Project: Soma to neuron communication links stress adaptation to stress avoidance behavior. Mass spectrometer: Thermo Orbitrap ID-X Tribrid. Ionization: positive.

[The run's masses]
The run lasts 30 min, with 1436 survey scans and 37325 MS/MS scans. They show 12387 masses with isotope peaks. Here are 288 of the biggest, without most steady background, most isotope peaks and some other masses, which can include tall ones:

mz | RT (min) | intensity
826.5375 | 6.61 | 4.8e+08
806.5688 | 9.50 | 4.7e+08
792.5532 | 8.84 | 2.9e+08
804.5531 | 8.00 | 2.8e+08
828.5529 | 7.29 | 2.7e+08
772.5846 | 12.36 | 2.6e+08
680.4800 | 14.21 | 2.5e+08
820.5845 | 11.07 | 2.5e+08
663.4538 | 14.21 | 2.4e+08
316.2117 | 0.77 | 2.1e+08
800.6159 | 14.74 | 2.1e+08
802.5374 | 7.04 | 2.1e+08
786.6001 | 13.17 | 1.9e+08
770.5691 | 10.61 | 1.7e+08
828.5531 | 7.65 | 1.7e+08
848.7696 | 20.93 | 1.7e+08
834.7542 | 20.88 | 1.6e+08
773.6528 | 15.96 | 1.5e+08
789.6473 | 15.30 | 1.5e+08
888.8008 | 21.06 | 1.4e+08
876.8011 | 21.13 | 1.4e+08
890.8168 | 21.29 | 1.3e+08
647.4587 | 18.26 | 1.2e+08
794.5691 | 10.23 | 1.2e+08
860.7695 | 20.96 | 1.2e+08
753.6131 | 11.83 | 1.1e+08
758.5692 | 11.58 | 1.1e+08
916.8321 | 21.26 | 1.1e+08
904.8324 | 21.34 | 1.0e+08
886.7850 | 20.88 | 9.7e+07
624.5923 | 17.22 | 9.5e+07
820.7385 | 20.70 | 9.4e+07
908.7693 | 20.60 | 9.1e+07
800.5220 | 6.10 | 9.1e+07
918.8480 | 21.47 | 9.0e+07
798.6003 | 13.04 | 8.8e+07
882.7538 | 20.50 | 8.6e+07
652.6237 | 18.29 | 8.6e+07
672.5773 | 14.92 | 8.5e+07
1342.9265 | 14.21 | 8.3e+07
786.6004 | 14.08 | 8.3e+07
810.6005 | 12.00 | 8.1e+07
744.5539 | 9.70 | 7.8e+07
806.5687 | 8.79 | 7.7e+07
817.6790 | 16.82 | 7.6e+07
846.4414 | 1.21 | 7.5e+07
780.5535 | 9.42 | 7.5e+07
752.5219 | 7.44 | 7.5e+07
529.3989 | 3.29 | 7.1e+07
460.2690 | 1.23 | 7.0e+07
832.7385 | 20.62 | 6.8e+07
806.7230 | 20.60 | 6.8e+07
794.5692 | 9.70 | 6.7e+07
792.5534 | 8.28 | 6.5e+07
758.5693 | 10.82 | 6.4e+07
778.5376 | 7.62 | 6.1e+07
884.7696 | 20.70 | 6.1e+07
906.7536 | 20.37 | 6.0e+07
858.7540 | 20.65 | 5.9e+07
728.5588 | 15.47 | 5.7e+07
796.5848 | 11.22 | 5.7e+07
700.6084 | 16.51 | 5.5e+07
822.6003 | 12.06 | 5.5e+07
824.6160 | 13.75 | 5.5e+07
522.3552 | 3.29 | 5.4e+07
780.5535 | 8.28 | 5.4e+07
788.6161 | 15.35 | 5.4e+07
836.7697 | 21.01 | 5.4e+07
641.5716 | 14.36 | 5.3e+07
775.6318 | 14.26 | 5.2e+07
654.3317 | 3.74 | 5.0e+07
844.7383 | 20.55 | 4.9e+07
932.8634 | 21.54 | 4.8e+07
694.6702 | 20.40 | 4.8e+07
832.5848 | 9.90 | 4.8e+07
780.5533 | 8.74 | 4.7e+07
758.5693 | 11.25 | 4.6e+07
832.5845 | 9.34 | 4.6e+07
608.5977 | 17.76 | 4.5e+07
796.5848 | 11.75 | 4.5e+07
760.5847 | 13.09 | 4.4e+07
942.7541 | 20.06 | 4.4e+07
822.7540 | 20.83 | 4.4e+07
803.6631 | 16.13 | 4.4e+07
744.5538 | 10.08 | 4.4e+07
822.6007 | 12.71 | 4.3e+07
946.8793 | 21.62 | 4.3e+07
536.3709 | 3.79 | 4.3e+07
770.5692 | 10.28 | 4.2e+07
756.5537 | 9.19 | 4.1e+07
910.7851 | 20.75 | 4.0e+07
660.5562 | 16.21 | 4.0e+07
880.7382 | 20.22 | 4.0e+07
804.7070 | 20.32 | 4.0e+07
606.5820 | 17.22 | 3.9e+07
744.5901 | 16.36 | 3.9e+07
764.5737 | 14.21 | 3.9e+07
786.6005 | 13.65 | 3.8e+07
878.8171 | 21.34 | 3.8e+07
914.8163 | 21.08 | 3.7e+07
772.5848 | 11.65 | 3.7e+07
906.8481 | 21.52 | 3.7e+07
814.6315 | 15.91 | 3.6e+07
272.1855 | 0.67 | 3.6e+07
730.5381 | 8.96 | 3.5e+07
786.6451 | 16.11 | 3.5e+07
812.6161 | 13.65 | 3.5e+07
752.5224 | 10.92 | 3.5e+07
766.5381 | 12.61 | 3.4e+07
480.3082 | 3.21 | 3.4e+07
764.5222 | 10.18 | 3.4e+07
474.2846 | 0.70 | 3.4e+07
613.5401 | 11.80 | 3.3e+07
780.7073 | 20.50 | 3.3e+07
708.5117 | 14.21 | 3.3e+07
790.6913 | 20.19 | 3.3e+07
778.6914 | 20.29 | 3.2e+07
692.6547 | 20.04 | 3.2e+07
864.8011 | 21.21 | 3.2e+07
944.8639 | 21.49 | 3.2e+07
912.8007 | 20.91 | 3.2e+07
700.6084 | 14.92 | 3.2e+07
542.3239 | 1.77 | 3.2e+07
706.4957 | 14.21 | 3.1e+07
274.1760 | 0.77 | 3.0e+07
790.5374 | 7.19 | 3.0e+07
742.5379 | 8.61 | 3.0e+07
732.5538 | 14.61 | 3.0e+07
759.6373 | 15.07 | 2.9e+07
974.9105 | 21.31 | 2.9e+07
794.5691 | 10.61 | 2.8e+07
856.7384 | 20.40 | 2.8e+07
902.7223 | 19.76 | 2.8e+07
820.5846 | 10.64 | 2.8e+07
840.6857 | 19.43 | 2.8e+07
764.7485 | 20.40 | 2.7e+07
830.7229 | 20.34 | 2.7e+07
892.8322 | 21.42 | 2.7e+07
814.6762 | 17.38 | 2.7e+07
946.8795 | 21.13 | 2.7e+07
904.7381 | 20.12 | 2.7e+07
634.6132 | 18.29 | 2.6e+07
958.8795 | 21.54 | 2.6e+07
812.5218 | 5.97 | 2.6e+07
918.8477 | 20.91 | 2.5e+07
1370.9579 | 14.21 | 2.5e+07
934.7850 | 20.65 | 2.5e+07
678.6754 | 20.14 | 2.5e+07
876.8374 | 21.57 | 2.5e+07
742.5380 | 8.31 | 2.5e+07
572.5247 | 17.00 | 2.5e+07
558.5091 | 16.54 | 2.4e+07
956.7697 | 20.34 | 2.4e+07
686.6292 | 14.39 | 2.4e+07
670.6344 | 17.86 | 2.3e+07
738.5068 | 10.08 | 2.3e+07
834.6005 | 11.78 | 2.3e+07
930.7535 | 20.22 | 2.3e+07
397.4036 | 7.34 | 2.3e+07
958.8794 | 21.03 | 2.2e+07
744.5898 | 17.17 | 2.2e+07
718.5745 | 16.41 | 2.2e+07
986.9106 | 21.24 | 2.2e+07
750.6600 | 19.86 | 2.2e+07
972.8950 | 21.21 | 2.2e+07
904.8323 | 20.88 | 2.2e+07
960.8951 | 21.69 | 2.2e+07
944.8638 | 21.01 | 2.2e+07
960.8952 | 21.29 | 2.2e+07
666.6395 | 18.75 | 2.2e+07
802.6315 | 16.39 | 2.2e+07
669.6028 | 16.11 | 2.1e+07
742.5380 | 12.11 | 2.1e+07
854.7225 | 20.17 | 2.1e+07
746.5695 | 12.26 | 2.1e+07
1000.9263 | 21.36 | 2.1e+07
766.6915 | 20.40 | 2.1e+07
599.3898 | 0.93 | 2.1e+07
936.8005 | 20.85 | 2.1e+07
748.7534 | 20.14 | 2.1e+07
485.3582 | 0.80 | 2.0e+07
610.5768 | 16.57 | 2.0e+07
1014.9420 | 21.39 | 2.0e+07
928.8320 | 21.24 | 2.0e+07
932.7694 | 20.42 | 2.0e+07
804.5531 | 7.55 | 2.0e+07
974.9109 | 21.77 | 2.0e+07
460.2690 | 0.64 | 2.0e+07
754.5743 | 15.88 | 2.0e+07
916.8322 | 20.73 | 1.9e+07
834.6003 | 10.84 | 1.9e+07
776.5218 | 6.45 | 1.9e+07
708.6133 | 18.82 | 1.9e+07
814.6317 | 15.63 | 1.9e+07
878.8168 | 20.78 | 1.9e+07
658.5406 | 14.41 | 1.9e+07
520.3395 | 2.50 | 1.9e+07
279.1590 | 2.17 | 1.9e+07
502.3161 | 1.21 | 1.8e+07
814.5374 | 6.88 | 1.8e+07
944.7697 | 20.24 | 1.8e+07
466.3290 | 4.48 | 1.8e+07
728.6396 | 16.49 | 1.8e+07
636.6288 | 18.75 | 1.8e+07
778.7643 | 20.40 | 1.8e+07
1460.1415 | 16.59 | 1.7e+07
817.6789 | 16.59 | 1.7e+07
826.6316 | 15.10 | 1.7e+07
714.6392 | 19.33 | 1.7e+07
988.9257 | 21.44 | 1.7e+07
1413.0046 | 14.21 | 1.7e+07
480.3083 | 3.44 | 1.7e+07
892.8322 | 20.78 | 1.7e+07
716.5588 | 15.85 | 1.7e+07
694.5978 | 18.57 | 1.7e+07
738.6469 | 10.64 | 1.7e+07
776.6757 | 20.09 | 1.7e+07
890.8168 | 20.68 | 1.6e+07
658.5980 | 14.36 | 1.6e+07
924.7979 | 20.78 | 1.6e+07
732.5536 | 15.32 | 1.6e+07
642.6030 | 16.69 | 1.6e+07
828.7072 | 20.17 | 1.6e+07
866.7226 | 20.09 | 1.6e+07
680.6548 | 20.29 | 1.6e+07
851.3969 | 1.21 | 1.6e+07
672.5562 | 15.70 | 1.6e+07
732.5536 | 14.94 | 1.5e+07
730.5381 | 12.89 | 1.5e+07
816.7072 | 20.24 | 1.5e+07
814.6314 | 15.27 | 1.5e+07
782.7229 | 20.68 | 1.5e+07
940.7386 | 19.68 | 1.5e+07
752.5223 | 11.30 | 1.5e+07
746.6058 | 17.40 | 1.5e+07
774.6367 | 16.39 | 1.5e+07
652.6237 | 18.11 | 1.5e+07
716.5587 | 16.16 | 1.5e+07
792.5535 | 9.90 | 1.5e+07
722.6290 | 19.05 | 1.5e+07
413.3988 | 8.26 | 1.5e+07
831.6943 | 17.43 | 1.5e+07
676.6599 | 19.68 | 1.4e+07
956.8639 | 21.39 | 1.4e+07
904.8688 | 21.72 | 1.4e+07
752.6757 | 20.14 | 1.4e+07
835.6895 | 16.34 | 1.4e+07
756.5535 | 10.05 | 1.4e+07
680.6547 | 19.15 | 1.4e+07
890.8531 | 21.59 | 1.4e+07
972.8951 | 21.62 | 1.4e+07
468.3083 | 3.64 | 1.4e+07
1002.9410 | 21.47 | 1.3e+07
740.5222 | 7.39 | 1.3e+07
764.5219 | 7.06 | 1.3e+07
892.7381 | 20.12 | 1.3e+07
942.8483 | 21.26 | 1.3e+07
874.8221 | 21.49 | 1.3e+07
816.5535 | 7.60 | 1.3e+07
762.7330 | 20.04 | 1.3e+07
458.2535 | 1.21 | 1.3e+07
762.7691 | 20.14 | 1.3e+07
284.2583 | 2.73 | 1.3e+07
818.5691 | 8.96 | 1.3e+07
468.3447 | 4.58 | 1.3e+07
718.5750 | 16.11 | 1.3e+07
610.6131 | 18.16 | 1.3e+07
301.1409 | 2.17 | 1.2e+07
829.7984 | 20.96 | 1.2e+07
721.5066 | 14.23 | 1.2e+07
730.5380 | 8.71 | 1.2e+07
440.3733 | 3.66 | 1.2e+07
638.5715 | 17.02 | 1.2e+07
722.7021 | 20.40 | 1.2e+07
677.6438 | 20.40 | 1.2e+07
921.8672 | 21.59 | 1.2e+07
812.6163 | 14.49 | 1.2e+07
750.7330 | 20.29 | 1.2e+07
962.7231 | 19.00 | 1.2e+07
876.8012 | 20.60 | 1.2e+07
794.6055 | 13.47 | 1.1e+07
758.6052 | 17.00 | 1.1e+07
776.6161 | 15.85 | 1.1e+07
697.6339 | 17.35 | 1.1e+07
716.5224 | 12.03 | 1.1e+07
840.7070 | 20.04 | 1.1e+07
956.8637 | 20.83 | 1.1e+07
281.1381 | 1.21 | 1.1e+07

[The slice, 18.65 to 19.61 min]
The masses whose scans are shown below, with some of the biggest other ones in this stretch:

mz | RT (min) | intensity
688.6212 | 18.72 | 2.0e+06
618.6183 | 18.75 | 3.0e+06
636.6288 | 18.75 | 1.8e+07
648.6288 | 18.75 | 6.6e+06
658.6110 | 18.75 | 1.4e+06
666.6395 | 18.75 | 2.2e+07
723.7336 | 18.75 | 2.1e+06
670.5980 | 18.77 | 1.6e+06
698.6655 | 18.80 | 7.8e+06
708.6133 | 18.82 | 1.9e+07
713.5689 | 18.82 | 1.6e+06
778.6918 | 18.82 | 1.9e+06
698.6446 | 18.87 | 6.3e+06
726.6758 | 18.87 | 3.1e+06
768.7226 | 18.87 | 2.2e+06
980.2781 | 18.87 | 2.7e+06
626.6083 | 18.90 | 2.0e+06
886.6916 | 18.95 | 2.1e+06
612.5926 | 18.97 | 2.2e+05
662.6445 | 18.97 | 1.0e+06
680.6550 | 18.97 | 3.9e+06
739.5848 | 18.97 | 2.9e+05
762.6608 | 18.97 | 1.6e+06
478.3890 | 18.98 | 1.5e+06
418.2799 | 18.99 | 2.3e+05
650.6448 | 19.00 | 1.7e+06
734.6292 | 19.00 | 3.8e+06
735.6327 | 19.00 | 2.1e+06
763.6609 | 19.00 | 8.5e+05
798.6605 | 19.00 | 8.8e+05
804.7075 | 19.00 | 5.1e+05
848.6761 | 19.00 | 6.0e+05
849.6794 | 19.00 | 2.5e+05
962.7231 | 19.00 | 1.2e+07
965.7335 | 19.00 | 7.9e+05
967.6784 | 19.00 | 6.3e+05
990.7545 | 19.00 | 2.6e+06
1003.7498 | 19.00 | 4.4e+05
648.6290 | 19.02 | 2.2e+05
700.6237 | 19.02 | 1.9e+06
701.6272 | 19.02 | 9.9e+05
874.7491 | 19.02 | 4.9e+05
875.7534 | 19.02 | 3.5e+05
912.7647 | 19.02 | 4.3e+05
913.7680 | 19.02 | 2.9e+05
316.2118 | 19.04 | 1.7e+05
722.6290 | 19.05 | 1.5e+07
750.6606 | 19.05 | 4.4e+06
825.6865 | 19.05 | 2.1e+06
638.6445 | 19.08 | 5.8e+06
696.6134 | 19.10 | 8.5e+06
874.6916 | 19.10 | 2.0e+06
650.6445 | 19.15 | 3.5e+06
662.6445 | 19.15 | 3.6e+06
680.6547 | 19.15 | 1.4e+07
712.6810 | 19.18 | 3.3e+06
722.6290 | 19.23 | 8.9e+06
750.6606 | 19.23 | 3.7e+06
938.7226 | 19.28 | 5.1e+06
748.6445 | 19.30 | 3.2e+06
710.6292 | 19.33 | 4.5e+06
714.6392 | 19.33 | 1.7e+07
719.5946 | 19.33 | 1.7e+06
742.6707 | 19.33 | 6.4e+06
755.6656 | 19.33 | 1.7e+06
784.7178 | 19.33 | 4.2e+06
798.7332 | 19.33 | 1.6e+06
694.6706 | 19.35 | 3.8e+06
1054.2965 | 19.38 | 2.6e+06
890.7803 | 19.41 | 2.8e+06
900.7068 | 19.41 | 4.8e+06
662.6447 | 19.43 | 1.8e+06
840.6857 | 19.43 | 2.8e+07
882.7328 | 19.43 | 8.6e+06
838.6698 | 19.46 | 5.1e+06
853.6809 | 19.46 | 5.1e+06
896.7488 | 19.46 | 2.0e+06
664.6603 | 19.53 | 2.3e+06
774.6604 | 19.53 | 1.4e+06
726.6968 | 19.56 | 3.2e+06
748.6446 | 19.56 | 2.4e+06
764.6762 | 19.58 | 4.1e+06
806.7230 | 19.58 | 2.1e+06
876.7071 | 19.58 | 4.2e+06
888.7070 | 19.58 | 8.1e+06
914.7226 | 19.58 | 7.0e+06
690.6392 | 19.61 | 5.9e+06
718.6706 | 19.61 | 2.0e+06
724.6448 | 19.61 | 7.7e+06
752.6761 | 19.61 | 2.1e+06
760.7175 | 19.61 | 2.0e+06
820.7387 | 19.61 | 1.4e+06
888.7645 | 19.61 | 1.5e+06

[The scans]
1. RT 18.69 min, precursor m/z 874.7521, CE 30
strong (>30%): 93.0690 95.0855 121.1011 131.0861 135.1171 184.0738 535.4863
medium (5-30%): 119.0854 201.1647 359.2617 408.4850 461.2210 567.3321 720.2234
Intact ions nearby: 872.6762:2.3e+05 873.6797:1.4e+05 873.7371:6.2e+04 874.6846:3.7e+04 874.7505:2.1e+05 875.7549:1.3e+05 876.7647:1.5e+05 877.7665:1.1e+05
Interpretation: Small ions: 121.1011 C9H13+, 119.0854 C9H11+, 95.0855 C7H11+.

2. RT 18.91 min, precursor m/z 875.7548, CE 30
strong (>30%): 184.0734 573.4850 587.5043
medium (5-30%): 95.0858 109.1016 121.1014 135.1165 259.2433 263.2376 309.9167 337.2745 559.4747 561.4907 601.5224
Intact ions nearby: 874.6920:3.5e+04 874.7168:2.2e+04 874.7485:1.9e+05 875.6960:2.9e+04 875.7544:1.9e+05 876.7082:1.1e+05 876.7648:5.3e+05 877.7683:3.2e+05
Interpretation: Small ions: 135.1165 C10H15+, 121.1014 C9H13+.

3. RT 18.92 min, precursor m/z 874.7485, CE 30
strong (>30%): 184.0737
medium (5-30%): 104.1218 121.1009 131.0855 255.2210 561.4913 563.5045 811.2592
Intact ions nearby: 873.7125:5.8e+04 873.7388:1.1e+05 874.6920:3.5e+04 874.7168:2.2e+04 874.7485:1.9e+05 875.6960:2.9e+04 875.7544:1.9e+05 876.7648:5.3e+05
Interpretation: Small ions: 131.0855 C10H11+, 121.1009 C9H13+.

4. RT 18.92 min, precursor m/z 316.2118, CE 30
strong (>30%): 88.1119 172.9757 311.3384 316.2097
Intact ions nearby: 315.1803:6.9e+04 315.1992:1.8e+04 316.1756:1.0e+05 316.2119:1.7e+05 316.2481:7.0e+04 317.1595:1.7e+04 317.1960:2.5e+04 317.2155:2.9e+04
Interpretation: Tentative composition C16H30NO5+. A better scan would help confirm this. Confidence 0.80.
Peak assignments:
- m/z 316.2097 C16H30NO5+ precursor
- m/z 88.1119 C5H14N+

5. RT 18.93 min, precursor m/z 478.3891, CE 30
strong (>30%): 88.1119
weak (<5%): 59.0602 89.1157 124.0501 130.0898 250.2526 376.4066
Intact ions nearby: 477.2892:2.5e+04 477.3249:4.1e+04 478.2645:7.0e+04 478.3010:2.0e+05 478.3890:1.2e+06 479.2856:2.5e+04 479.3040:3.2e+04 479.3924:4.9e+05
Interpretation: Tentative composition C29H52NO4+. Confidence 0.58.
Peak assignments:
- m/z 88.1119 C5H14N+

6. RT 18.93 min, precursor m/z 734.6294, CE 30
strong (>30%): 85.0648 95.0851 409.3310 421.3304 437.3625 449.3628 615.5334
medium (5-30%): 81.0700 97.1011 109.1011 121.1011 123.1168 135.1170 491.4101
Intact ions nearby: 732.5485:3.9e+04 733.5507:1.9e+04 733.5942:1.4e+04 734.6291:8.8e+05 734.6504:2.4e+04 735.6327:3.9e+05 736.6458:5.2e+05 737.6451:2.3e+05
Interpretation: [M+NH4]+ of TG 42:3, C45H80O6 (rule-based lipid annotation). Sum composition; the individual chains are not resolved.
Peak assignments:
- m/z 615.5334 C40H71O4+ (loss of C5H13NO2)
- m/z 449.3628 C28H49O4+
- m/z 437.3625 C27H49O4+
- m/z 421.3304 C26H45O4+
- m/z 409.3310 C25H45O4+
- m/z 135.1170 C10H15+
- m/z 123.1168 C9H15+
- m/z 121.1011 C9H13+
- m/z 109.1011 C8H13+
- m/z 97.1011 C7H13+
- m/z 95.0851 C7H11+
- m/z 85.0648 C5H9O+
- m/z 81.0700 C6H9+

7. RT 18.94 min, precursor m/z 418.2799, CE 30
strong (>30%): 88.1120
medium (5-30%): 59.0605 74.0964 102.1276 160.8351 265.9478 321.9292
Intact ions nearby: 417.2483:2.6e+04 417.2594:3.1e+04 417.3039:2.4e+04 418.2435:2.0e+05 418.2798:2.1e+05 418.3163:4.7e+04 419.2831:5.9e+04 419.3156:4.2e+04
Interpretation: Tentative composition C21H40NO7+. A better scan would help confirm this. Confidence 0.84. The spectrum may be mixed.
Peak assignments:
- m/z 102.1276 C6H16N+
- m/z 88.1120 C5H14N+
- m/z 74.0964 C4H12N+

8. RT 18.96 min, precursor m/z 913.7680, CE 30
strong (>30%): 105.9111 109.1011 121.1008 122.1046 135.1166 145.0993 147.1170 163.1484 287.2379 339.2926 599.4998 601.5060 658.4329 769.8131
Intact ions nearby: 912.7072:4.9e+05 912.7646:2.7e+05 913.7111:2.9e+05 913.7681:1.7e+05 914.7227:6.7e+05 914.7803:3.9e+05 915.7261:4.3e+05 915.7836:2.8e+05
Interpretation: Tentative composition C57H102NO7+. The selected precursor is its M+1 isotope peak. The spectrum may be mixed.

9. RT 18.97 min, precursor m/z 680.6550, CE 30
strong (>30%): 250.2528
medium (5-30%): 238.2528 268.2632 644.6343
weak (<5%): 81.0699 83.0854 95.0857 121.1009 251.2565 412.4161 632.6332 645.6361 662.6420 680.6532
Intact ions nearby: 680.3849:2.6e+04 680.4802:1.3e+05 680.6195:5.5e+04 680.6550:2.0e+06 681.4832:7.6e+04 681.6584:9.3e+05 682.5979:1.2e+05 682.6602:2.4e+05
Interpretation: Ion formula C43H86NO4+; adduct and structure open. Confidence 1.00. Likely class: Sphingolipids.
Peak assignments:
- m/z 680.6532 C43H86NO4+ precursor
- m/z 662.6420 C43H84NO3+ (loss of H2O)
- m/z 644.6343 C43H82NO2+ (loss of 2 H2O)
- m/z 632.6332 C42H82NO2+ (loss of CH4O2)
- m/z 268.2632 C17H34NO+
- m/z 250.2528 C17H32N+
- m/z 238.2528 C16H32N+

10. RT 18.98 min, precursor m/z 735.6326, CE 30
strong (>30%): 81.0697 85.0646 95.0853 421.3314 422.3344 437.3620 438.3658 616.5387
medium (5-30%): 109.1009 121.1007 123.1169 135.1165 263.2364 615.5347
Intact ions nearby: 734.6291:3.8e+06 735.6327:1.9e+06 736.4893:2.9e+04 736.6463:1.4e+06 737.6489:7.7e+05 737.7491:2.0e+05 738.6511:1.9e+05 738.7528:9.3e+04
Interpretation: Ion formula C45H84NO6+; adduct and structure open. Confidence 0.98. Likely class: Glycerolipids. The selected precursor is its M+1 isotope peak.

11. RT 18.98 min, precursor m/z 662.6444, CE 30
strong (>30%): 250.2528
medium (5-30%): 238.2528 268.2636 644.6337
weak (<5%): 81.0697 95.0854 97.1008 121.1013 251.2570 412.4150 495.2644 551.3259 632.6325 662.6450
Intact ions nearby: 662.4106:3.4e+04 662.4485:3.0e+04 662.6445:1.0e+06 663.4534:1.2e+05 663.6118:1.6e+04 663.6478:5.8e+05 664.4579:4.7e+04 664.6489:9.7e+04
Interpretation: Ion formula C43H84NO3+; adduct and structure open. Confidence 1.00. Likely class: Sphingolipids.
Peak assignments:
- m/z 662.6450 C43H84NO3+ precursor
- m/z 644.6337 C43H82NO2+ (loss of H2O)
- m/z 268.2636 C17H34NO+
- m/z 250.2528 C17H32N+
- m/z 238.2528 C16H32N+

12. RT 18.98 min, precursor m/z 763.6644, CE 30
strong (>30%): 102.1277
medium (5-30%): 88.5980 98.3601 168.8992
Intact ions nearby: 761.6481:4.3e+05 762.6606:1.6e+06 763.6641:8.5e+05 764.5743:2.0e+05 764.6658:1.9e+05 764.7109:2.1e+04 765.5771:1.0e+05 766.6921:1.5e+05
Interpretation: Tentative composition C47H88NO6+. The selected precursor is its M+1 isotope peak. Confidence 0.70.

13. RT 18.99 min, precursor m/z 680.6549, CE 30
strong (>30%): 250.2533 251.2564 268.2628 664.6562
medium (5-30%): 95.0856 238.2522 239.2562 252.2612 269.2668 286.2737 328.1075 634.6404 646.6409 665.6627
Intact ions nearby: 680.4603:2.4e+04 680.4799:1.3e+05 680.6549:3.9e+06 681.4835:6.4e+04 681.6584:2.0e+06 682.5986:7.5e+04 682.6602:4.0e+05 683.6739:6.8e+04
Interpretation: C43H86NO4+; most likely C43H85NO4 as [M+H]+. No structure assigned.

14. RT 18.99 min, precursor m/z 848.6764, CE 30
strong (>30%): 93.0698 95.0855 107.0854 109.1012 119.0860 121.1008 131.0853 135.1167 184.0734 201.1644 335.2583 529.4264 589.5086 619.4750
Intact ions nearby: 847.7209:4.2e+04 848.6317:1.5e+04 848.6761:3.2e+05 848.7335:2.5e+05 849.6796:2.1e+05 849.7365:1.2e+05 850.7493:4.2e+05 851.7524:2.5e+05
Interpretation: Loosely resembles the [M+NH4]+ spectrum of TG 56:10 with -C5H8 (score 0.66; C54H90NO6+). Small ions: 135.1167 C10H15+, 131.0853 C10H11+, 121.1008 C9H13+, 109.1012 C8H13+, 107.0854 C8H11+, 95.0855 C7H11+, 93.0698 C7H9+.

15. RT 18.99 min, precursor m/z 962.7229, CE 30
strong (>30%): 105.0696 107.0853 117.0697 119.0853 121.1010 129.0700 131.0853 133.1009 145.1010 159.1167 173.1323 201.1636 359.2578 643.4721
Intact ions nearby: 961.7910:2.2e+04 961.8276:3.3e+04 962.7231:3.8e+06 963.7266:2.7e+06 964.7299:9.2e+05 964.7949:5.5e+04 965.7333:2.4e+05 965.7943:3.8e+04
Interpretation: Lipid TG 60:15 (C63H92O6, [M+NH4]+), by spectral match. (triacylglycerol).
Peak assignments:
- m/z 643.4721 C43H63O4+
- m/z 359.2578 C23H35O3+
- m/z 201.1636 C15H21+
- m/z 173.1323 C13H17+
- m/z 159.1167 C12H15+
- m/z 145.1010 C11H13+
- m/z 133.1009 C10H13+
- m/z 131.0853 C10H11+
- m/z 129.0700 C10H9+
- m/z 121.1010 C9H13+
- m/z 119.0853 C9H11+
- m/z 117.0697 C9H9+
- m/z 107.0853 C8H11+
- m/z 105.0696 C8H9+

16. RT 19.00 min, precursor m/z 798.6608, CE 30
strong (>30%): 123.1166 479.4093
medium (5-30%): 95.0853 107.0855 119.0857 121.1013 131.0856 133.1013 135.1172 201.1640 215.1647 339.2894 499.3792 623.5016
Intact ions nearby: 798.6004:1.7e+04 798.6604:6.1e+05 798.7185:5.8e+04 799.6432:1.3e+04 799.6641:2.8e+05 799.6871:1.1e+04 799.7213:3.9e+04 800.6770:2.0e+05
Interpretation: Level 3: TG 47:6 | C50H84O6 | [M+NH4]+. Sum composition; the individual chains are not resolved.
Peak assignments:
- m/z 623.5016 C41H67O4+ (loss of C9H21NO2)
- m/z 479.4093 C30H55O4+
- m/z 339.2894 C21H39O3+
- m/z 215.1647 C12H23O3+
- m/z 201.1640 C15H21+
- m/z 135.1172 C10H15+
- m/z 133.1013 C10H13+
- m/z 131.0856 C10H11+
- m/z 123.1166 C9H15+
- m/z 121.1013 C9H13+
- m/z 119.0857 C9H11+
- m/z 107.0855 C8H11+
- m/z 95.0853 C7H11+

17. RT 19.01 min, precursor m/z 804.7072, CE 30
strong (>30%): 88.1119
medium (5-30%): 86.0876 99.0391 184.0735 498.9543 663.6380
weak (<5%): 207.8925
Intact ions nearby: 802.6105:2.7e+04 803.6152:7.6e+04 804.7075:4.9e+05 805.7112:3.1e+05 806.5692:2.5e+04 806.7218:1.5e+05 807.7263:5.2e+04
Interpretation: Tentative composition C50H94NO6+. A better scan would help confirm this. Confidence 0.83.
Peak assignments:
- m/z 88.1119 C5H14N+

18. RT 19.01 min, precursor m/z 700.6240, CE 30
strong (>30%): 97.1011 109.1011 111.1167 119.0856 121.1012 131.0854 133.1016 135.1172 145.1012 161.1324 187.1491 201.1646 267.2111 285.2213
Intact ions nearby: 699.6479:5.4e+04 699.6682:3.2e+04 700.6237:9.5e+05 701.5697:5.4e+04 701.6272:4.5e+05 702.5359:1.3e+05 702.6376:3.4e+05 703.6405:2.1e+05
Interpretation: C45H82NO4+; most likely C45H78O4 as [M+NH4]+. No structure assigned. Confidence 0.74.
Peak assignments:
- m/z 285.2213 C20H29O+
- m/z 267.2111 C20H27+
- m/z 161.1324 C12H17+
- m/z 145.1012 C11H13+
- m/z 135.1172 C10H15+
- m/z 133.1016 C10H13+
- m/z 131.0854 C10H11+
- m/z 121.1012 C9H13+
- m/z 119.0856 C9H11+
- m/z 111.1167 C8H15+
- m/z 109.1011 C8H13+
- m/z 97.1011 C7H13+

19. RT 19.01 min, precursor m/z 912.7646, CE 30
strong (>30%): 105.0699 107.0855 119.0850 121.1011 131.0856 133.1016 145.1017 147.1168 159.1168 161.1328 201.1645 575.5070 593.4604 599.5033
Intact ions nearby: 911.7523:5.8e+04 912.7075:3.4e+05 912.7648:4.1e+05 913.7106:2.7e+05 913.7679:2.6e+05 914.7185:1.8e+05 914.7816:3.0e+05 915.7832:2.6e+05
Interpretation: Tentative composition C57H102NO7+. Confidence 0.70.
Peak assignments:
- m/z 599.5033 C39H67O4+
- m/z 161.1328 C12H17+
- m/z 159.1168 C12H15+
- m/z 147.1168 C11H15+
- m/z 145.1017 C11H13+
- m/z 133.1016 C10H13+
- m/z 131.0856 C10H11+
- m/z 121.1011 C9H13+
- m/z 119.0850 C9H11+
- m/z 107.0855 C8H11+
- m/z 105.0699 C8H9+

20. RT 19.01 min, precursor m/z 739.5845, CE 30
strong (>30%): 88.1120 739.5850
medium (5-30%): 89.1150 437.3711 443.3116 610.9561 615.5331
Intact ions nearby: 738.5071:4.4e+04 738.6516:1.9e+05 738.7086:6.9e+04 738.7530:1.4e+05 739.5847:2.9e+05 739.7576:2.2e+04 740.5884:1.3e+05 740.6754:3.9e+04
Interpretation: Elutes with scan 6, and the two masses fit one molecule, C45H80O6, as [M+NH4]+ there and [M+Na]+ here. The ion is then C45H80NaO6+.

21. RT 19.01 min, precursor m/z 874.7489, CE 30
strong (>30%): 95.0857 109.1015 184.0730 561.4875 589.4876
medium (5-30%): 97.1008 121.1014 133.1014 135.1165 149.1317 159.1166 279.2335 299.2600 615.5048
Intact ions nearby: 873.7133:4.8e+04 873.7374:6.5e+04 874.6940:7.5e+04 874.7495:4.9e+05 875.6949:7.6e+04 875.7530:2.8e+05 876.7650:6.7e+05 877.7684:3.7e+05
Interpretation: Small ions: 159.1166 C12H15+, 135.1165 C10H15+, 121.1014 C9H13+, 97.1008 C7H13+, 95.0857 C7H11+.

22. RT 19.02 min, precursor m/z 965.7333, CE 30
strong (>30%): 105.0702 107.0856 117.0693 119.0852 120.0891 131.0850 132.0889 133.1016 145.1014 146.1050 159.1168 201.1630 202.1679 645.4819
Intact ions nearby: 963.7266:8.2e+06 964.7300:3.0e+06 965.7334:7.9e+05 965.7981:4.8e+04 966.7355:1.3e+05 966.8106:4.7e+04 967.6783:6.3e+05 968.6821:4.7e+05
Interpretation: Small ions: 159.1168 C12H15+, 131.0850 C10H11+, 119.0852 C9H11+, 117.0693 C9H9+, 107.0856 C8H11+.

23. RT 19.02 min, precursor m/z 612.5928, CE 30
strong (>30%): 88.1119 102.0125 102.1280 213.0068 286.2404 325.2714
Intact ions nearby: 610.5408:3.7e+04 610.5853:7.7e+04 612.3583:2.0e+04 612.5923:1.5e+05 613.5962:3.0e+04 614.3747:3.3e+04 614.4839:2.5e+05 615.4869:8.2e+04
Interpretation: Tentative composition C38H78NO4+.

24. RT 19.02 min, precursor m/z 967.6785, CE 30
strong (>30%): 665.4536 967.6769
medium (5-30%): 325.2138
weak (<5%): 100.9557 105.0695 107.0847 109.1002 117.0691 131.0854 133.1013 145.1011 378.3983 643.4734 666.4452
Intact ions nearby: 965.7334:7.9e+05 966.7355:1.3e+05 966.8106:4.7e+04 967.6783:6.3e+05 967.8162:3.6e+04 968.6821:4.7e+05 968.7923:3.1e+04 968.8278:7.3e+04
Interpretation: Elutes with scan 15, and together they fit one molecule, C63H92O6, as [M+NH4]+ there and [M+Na]+ here. That would make the ion C63H92NaO6+.
Peak assignments:
- m/z 967.6769 C63H92NaO6+ precursor
- m/z 325.2138 C20H30NaO2+
- m/z 145.1011 C11H13+
- m/z 133.1013 C10H13+
- m/z 131.0854 C10H11+
- m/z 117.0691 C9H9+
- m/z 109.1002 C8H13+
- m/z 105.0695 C8H9+

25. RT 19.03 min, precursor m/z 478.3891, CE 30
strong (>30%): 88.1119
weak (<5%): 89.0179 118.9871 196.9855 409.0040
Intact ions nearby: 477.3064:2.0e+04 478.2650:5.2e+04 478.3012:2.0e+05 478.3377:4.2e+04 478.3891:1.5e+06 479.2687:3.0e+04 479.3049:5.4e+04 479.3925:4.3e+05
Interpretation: Tentative composition C29H52NO4+. Confidence 0.85. Likely class: Steroids and steroid derivatives.
Peak assignments:
- m/z 88.1119 C5H14N+

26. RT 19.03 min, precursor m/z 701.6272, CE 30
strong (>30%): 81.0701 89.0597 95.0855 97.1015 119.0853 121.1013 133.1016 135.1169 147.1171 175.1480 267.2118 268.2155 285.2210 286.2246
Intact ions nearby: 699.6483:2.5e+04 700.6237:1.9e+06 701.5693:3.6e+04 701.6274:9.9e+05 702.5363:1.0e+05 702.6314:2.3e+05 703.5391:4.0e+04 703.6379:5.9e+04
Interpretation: Tentative composition C45H82NO4+.

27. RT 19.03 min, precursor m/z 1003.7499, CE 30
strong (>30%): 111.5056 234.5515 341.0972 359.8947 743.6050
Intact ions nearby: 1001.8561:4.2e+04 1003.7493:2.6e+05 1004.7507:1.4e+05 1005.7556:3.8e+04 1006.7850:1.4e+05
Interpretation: Tentative composition C65H99N2O6+. This ion alone may not settle the call. Much of the strong signal is not assigned to this ion.

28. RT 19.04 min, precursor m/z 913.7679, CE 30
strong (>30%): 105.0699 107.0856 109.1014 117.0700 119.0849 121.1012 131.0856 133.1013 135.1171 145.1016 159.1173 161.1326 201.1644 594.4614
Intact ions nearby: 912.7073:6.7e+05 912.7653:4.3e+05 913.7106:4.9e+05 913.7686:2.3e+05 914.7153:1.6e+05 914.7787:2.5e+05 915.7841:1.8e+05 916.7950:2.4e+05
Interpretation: Tentative composition C57H102NO7+. The selected precursor is its M+1 isotope peak. Confidence 0.69. The spectrum may be mixed.

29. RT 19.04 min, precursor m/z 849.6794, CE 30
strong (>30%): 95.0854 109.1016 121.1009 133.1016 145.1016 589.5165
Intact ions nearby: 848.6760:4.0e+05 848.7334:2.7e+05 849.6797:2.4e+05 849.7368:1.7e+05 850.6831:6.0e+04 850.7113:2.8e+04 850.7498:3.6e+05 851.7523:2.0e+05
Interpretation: Tentative composition C54H90NO6+.

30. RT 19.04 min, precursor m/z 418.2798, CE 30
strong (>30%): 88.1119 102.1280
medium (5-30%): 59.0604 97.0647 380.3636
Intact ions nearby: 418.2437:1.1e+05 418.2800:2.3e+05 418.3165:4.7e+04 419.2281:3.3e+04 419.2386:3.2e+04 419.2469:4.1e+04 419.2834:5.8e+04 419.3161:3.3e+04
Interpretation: Tentative composition C21H40NO7+. A better scan would help confirm this. Confidence 0.84.
Peak assignments:
- m/z 102.1280 C6H16N+
- m/z 97.0647 C6H9O+
- m/z 88.1119 C5H14N+

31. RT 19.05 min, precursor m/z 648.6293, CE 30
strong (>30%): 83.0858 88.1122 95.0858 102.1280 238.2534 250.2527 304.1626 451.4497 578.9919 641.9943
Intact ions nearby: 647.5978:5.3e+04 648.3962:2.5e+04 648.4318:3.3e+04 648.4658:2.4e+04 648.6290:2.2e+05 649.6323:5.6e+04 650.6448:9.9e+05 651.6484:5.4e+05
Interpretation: Tentative composition C42H82NO3+. Confidence 0.55.
Peak assignments:
- m/z 451.4497 C30H59O2+ (loss of C12H23NO)
- m/z 250.2527 C17H32N+
- m/z 238.2534 C16H32N+
- m/z 102.1280 C6H16N+
- m/z 95.0858 C7H11+
- m/z 88.1122 C5H14N+
- m/z 83.0858 C6H11+

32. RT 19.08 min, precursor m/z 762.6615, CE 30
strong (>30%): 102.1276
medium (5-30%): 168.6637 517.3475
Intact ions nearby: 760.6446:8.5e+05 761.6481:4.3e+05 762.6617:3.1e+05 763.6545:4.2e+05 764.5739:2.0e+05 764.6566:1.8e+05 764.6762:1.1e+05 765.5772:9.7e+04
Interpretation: Tentative composition C47H88NO6+. A better scan would help confirm this. Confidence 0.72.

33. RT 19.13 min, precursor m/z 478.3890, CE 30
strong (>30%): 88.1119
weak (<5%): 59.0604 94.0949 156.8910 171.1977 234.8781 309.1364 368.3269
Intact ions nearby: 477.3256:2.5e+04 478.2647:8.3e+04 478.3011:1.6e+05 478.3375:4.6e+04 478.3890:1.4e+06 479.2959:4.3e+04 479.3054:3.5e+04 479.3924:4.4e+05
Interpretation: Tentative composition C29H52NO4+. Confidence 0.80.
Peak assignments:
- m/z 88.1119 C5H14N+

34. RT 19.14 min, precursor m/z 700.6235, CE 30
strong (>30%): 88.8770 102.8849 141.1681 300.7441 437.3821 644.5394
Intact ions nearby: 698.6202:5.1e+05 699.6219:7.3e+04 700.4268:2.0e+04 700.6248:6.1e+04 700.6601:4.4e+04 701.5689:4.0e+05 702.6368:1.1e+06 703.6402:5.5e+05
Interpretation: Tentative composition C45H82NO4+. A better scan would help confirm this. Much of the strong signal is not assigned to this ion. The spectrum may be mixed.

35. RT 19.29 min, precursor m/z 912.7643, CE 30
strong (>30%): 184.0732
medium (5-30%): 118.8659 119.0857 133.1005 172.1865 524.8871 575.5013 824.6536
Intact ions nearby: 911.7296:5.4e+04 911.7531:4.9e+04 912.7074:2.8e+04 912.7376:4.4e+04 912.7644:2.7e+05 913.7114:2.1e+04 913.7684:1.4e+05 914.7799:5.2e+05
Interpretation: Small ions: 133.1005 C10H13+, 119.0857 C9H11+.

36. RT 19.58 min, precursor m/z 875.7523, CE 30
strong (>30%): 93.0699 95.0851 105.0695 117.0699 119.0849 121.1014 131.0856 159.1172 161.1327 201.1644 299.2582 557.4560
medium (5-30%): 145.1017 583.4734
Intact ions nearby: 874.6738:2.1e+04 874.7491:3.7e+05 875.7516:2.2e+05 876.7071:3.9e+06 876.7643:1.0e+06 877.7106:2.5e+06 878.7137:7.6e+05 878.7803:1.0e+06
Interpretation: Small ions: 131.0856 C10H11+, 121.1014 C9H13+, 119.0849 C9H11+, 117.0699 C9H9+, 105.0695 C8H9+, 95.0851 C7H11+, 93.0699 C7H9+.

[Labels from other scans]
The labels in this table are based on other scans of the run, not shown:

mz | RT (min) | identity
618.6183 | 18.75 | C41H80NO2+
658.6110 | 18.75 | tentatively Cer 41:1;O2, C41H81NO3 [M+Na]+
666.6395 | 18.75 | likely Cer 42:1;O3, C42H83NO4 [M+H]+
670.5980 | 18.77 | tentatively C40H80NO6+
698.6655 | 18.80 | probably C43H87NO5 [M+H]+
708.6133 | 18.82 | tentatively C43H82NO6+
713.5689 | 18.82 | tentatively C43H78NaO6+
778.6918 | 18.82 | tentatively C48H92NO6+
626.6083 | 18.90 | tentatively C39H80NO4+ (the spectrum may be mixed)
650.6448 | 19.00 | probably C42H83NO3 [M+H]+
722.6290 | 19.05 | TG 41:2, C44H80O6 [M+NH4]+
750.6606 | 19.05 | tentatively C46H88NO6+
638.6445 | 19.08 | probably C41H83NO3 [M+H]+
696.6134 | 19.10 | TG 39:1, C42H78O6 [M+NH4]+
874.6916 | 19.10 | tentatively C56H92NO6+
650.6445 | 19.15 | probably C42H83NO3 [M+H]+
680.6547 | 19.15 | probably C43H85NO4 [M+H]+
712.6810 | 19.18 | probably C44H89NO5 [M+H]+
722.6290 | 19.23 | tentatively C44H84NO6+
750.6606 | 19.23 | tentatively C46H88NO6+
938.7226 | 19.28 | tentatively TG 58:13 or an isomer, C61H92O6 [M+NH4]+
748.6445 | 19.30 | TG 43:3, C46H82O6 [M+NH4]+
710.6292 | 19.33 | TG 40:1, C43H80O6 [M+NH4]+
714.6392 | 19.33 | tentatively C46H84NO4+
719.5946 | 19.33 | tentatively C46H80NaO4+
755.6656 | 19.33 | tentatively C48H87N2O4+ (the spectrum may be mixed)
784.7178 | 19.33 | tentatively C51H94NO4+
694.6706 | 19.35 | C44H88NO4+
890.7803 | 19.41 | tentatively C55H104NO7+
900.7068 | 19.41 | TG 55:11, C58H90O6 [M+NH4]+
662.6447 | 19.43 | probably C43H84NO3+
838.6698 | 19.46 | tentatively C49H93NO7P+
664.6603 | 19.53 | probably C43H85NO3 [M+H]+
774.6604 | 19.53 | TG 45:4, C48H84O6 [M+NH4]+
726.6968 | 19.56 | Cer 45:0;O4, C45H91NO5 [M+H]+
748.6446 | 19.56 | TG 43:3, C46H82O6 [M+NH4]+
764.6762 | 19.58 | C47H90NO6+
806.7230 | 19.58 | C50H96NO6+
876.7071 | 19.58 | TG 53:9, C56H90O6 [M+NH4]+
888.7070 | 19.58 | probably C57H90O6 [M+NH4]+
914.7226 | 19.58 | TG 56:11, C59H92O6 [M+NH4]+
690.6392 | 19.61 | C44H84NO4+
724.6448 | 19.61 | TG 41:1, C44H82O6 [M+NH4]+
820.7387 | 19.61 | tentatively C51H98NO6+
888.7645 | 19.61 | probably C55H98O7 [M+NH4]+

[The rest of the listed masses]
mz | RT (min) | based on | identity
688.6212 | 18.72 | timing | probably [M+Na]+ of the molecule that gives 666.6395 (likely Cer 42:1;O3)
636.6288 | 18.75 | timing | probably [M+H]+ of the molecule that gives 658.6110 (tentatively Cer 41:1;O2)
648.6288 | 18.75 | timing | probably [M+H-H2O]+ of the molecule that gives 666.6395 (likely Cer 42:1;O3)
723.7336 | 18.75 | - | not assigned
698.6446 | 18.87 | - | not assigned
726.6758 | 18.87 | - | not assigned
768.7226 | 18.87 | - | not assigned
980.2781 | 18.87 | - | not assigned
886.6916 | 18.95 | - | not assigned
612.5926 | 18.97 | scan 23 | tentatively C38H78NO4+
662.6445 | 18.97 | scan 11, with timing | probably [M+H-H2O]+ of the molecule that gives 680.6550 (C43H85NO4)
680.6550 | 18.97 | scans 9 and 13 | probably C43H85NO4 [M+H]+
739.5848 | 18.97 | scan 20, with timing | probably [M+Na]+ of the molecule that gives 734.6292 (TG 42:3)
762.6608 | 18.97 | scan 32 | tentatively C47H88NO6+
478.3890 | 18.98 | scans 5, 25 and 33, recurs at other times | tentatively C29H52NO4+ (perhaps background, or a peak's tail)
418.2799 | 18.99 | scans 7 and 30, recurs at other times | tentatively C21H40NO7+ (the spectrum may be mixed) (perhaps background, or a peak's tail)
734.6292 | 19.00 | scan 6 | TG 42:3, C45H80O6 [M+NH4]+
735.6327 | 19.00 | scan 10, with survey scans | probably an isotope peak of 734.6292
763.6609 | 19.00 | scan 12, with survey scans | probably an isotope peak of 762.6608
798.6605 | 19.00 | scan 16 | TG 47:6, C50H84O6 [M+NH4]+
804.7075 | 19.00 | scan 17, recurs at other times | tentatively C50H94NO6+ (perhaps background, or a peak's tail)
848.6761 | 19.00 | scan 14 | not assigned
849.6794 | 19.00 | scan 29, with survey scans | probably an isotope peak of 848.6761
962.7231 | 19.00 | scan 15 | putatively TG 60:15, C63H92O6 [M+NH4]+
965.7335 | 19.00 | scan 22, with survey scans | probably an isotope peak of 962.7231
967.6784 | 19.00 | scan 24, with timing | probably [M+Na]+ of the molecule that gives 962.7231 (putatively TG 60:15)
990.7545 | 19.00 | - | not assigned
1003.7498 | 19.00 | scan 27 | tentatively C65H99N2O6+ (the spectrum may be mixed)
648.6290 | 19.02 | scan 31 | tentatively C42H82NO3+
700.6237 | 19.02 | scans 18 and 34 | probably C45H78O4 [M+NH4]+
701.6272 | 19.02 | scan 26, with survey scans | probably an isotope peak of 700.6237
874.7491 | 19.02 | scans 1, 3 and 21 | not assigned
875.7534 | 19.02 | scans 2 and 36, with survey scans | probably an isotope peak of 874.7491
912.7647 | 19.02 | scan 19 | tentatively C57H102NO7+
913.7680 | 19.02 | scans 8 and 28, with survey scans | probably an isotope peak of 912.7647
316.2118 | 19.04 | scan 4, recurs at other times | tentatively C16H30NO5+ (perhaps background, or a peak's tail)
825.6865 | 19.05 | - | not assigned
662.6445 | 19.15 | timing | probably [M+H-H2O]+ of the molecule that gives 680.6547 (C43H85NO4)
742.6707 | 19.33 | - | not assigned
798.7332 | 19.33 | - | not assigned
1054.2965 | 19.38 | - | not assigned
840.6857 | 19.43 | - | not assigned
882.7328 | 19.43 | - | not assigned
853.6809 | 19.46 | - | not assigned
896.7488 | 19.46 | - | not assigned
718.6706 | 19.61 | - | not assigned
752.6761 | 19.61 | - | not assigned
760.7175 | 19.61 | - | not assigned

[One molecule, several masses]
- At 18.75 min, 3 masses probably come from one molecule, likely Cer 42:1;O3 (C42H83NO4): 666.6395 [M+H]+, 688.6212 [M+Na]+ and 648.6288 [M+H-H2O]+.
- At 18.75 min, 2 masses probably come from one molecule, tentatively Cer 41:1;O2 (C41H81NO3): 658.6110 [M+Na]+ and 636.6288 [M+H]+.
- At 18.97 min, 2 masses probably come from one molecule, C43H85NO4: 680.6550 [M+H]+ and 662.6445 [M+H-H2O]+.
- At 19.00 min, 2 masses probably come from one molecule, putatively TG 60:15 (C63H92O6): 962.7231 [M+NH4]+ and 967.6784 [M+Na]+.
- At 19.00 min, 2 masses probably come from one molecule, TG 42:3 (C45H80O6): 734.6292 [M+NH4]+ and 739.5848 [M+Na]+.
- At 19.15 min, 2 masses probably come from one molecule, C43H85NO4: 680.6547 [M+H]+ and 662.6445 [M+H-H2O]+.